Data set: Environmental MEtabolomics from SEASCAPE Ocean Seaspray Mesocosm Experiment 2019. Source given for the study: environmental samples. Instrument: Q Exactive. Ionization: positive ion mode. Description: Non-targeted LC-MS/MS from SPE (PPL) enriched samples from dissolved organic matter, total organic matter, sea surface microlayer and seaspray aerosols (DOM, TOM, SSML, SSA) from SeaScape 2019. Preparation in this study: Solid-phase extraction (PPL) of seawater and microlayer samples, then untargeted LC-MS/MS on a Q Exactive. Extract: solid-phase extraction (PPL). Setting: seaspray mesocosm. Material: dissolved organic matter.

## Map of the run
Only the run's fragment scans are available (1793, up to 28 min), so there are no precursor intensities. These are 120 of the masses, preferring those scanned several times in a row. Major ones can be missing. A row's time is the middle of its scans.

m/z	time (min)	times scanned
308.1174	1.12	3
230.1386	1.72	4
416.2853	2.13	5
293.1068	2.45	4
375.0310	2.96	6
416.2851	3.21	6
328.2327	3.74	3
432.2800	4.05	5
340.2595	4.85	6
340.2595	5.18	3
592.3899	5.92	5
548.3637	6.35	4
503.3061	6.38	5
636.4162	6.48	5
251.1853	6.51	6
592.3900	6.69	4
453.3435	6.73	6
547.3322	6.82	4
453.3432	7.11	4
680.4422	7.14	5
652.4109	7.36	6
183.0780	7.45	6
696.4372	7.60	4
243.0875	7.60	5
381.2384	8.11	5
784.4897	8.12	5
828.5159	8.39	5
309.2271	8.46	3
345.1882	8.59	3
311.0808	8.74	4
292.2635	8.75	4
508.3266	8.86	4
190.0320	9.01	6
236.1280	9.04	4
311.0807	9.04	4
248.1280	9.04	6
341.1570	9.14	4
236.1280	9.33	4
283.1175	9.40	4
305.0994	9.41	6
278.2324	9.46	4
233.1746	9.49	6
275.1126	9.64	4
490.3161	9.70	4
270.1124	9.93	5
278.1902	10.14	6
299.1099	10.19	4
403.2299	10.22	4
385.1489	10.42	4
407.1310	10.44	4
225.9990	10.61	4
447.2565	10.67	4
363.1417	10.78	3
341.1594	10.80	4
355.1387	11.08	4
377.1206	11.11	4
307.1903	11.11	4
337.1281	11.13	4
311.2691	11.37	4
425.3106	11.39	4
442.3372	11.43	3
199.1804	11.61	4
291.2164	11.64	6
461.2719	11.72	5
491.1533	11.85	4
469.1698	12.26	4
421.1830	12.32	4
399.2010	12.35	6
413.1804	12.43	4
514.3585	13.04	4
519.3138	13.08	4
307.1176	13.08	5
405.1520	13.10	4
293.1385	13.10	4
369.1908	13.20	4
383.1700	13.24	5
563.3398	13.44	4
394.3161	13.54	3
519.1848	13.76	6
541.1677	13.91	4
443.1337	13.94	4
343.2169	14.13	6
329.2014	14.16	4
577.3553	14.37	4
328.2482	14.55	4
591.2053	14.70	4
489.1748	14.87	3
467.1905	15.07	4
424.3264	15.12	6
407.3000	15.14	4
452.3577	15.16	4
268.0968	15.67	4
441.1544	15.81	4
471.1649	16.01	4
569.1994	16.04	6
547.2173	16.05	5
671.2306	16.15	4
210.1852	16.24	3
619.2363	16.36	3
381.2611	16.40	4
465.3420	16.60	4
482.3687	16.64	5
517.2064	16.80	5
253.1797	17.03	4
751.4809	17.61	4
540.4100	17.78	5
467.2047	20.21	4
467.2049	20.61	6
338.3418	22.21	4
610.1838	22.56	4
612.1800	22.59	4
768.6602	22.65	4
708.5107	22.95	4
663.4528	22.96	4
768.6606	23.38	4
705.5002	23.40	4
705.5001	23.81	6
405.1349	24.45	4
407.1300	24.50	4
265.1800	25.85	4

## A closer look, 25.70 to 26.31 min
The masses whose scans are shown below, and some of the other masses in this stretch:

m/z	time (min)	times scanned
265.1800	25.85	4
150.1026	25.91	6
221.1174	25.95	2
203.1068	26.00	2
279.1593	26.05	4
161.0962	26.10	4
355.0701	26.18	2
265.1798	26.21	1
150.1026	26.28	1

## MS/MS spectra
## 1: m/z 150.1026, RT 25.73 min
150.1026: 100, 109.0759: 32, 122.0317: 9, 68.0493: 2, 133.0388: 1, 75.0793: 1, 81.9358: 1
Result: Ion formula C8H12N3+; adduct and structure open.
Annotated peaks: 68.0493 C4H6N+ (loss of C4H6N2); 109.0759 C6H9N2+ (loss of C2H3N); 150.1026 C8H12N3+ precursor

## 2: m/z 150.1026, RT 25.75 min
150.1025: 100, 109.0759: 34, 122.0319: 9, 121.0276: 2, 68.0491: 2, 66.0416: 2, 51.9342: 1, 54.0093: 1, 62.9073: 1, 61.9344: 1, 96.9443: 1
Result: Ion formula C8H12N3+; adduct and structure open. This scan alone may not settle the call.
Annotated peaks: 68.0491 C4H6N+ (loss of C4H6N2); 109.0759 C6H9N2+ (loss of C2H3N); 150.1025 C8H12N3+ precursor

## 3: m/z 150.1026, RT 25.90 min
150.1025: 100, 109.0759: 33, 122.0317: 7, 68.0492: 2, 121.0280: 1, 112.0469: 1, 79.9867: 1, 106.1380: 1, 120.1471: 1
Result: Ion formula C8H12N3+; adduct and structure open.
Annotated peaks: 68.0492 C4H6N+ (loss of C4H6N2); 109.0759 C6H9N2+ (loss of C2H3N); 150.1025 C8H12N3+ precursor

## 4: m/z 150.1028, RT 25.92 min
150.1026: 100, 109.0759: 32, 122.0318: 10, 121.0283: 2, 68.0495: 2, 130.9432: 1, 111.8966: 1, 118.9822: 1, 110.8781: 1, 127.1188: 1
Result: Ion formula C8H12N3+; adduct and structure open. This scan alone may not settle the call.
Annotated peaks: 68.0495 C4H6N+ (loss of C4H6N2); 109.0759 C6H9N2+ (loss of C2H3N); 150.1026 C8H12N3+ precursor

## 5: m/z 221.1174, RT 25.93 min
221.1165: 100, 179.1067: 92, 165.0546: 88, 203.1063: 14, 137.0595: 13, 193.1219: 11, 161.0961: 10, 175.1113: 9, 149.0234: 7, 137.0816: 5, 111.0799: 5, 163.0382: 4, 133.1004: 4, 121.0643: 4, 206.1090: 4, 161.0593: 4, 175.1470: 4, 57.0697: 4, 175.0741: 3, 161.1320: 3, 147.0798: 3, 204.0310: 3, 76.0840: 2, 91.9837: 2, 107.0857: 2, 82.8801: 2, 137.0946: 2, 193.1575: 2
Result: Ion formula C13H17O3+; adduct and structure open.
Annotated peaks: 111.0799 C7H11O+ (loss of C6H6O2); 121.0643 C8H9O+ (loss of C5H8O2); 133.1004 C10H13+ (loss of C3H4O3); 137.0595 C8H9O2+ (loss of C5H8O); 149.0234 C8H5O3+ (loss of C5H12); 161.0961 C11H13O+ (loss of C2H4O2); 163.0382 C9H7O3+ (loss of C4H10); 165.0546 C9H9O3+ (loss of C4H8); 175.1113 C12H15O+ (loss of CH2O2); 179.1067 C11H15O2+ (loss of C2H2O); 193.1219 C12H17O2+ (loss of CO); 203.1063 C13H15O2+ (loss of H2O); 221.1165 C13H17O3+ precursor

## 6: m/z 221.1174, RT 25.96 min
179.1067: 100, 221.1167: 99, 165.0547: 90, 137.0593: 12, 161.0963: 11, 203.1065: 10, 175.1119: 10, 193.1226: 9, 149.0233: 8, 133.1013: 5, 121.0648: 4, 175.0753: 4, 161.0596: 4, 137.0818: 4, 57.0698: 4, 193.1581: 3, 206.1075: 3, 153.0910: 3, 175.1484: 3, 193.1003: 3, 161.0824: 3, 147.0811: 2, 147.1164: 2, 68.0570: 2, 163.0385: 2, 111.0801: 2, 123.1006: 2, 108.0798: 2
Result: Ion formula C13H17O3+; adduct and structure open.
Annotated peaks: 121.0648 C8H9O+ (loss of C5H8O2); 133.1013 C10H13+ (loss of C3H4O3); 137.0593 C8H9O2+ (loss of C5H8O); 149.0233 C8H5O3+ (loss of C5H12); 161.0963 C11H13O+ (loss of C2H4O2); 165.0547 C9H9O3+ (loss of C4H8); 175.0753 C11H11O2+ (loss of C2H6O); 175.1119 C12H15O+ (loss of CH2O2); 179.1067 C11H15O2+ (loss of C2H2O); 193.1226 C12H17O2+ (loss of CO); 203.1065 C13H15O2+ (loss of H2O); 221.1167 C13H17O3+ precursor

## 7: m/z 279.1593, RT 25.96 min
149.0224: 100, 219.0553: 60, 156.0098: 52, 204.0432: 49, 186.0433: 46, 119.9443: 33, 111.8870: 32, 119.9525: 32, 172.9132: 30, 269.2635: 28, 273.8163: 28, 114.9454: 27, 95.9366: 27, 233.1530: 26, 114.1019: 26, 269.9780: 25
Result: Ion formula probably C16H23O4+.

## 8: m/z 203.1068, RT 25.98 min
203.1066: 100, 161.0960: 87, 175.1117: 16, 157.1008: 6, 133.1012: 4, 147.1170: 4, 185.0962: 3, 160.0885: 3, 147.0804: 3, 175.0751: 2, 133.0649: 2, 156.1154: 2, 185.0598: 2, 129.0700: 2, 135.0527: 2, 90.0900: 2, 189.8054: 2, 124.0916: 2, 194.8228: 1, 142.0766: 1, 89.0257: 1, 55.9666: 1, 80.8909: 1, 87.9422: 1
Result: Ion formula C13H15O2+; adduct and structure open.
Annotated peaks: 133.1012 C10H13+ (loss of C3H2O2); 147.1170 C11H15+ (loss of C2O2); 157.1008 C12H13+ (loss of CH2O2); 161.0960 C11H13O+ (loss of C2H2O); 175.1117 C12H15O+ (loss of CO); 203.1066 C13H15O2+ precursor

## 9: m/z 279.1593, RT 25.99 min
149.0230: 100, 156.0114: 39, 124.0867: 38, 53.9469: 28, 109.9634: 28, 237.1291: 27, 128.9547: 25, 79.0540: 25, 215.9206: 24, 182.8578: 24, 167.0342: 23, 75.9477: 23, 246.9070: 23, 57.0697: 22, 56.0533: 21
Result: Likely formula C16H22O4 ([M+H]+, ion C16H23O4+).

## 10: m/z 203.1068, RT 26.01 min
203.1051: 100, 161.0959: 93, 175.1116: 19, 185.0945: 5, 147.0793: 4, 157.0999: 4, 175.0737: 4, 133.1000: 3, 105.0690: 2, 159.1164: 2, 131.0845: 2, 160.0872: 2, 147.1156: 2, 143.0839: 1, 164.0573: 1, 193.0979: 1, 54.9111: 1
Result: Ion formula C13H15O2+; adduct and structure open. This scan alone may not settle the call.
Annotated peaks: 147.0793 C10H11O+ (loss of C3H4O); 161.0959 C11H13O+ (loss of C2H2O); 175.1116 C12H15O+ (loss of CO); 203.1051 C13H15O2+ precursor

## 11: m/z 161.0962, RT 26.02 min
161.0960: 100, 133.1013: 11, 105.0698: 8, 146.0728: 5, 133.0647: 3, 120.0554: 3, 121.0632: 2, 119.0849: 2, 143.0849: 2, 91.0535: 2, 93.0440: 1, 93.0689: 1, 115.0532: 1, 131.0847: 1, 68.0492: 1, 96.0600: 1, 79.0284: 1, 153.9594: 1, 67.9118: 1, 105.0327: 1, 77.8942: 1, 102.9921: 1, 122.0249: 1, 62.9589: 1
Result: Ion formula C11H13O+; adduct and structure open.
Annotated peaks: 91.0535 C7H7+ (loss of C4H6O); 93.0689 C7H9+ (loss of C4H4O); 105.0327 C7H5O+ (loss of C4H8); 105.0698 C8H9+ (loss of C3H4O); 115.0532 C9H7+ (loss of C2H6O); 119.0849 C9H11+ (loss of C2H2O); 131.0847 C10H11+ (loss of CH2O); 133.0647 C9H9O+ (loss of C2H4); 133.1013 C10H13+ (loss of CO); 143.0849 C11H11+ (loss of H2O); 146.0728 C10H10O+•; 161.0960 C11H13O+ precursor

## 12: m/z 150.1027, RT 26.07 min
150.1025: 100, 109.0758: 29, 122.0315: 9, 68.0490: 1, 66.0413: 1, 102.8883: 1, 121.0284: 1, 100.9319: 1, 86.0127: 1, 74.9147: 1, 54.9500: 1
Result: Ion formula C8H12N3+; adduct and structure open. This scan alone may not settle the call.
Annotated peaks: 68.0490 C4H6N+ (loss of C4H6N2); 109.0758 C6H9N2+ (loss of C2H3N); 150.1025 C8H12N3+ precursor

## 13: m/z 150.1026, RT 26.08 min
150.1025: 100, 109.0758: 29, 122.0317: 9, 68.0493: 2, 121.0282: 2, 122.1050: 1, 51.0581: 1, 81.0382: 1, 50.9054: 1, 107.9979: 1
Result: Ion formula C8H12N3+; adduct and structure open. This scan alone may not settle the call.
Annotated peaks: 68.0493 C4H6N+ (loss of C4H6N2); 109.0758 C6H9N2+ (loss of C2H3N); 150.1025 C8H12N3+ precursor

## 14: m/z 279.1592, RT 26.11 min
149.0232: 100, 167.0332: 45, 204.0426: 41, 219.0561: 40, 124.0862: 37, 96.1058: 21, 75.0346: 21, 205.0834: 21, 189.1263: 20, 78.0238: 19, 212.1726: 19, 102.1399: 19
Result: Likely formula C16H22O4 ([M+H]+, ion C16H23O4+).

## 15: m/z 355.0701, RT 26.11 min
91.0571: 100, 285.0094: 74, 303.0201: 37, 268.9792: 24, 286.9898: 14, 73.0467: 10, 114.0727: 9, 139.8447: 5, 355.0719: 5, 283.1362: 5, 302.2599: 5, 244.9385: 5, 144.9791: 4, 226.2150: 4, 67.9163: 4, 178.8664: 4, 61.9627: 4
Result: Likely siloxane background ion.

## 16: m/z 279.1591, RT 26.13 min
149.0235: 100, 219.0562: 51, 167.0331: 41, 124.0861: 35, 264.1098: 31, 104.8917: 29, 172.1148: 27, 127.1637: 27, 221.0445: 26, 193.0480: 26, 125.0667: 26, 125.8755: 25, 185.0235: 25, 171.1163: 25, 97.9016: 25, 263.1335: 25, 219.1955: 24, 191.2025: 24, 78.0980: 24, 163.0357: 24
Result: Ion formula C16H23O4+; adduct and structure open.

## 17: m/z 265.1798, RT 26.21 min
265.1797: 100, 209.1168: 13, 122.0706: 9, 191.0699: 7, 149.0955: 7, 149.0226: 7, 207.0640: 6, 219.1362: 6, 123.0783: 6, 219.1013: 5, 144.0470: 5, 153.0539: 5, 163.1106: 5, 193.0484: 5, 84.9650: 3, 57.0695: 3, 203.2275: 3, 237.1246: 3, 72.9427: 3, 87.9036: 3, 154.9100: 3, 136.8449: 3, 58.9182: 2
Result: Ion formula probably C16H25O3+.

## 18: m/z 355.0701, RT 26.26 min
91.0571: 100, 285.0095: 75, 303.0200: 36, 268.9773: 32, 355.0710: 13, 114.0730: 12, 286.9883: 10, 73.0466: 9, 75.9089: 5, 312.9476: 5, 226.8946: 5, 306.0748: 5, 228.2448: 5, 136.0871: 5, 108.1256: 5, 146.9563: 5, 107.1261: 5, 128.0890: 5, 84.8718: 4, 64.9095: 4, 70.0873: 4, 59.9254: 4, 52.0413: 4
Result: Likely siloxane background ion.

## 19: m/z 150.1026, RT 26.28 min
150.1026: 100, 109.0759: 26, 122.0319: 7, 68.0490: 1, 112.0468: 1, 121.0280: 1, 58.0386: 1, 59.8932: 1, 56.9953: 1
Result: Ion formula C8H12N3+; adduct and structure open. This scan alone may not settle the call.
Annotated peaks: 68.0490 C4H6N+ (loss of C4H6N2); 109.0759 C6H9N2+ (loss of C2H3N); 150.1026 C8H12N3+ precursor

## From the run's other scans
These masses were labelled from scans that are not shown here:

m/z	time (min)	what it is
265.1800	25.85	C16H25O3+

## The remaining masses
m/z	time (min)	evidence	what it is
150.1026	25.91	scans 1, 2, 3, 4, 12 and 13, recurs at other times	C8H12N3+ (perhaps background, or a peak's tail)
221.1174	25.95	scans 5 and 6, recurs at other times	C13H17O3+ (perhaps background, or a peak's tail)
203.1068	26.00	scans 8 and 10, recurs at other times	C13H15O2+ (perhaps background, or a peak's tail)
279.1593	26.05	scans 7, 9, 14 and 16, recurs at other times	probably C16H22O4 [M+H]+ (perhaps background, or a peak's tail)
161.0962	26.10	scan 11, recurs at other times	C11H13O+ (perhaps background, or a peak's tail)
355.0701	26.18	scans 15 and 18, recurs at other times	probably a siloxane background ion (perhaps background, or a peak's tail)
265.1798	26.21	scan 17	tentatively C16H25O3+
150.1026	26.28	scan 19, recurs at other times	probably C8H12N3+ (perhaps background, or a peak's tail)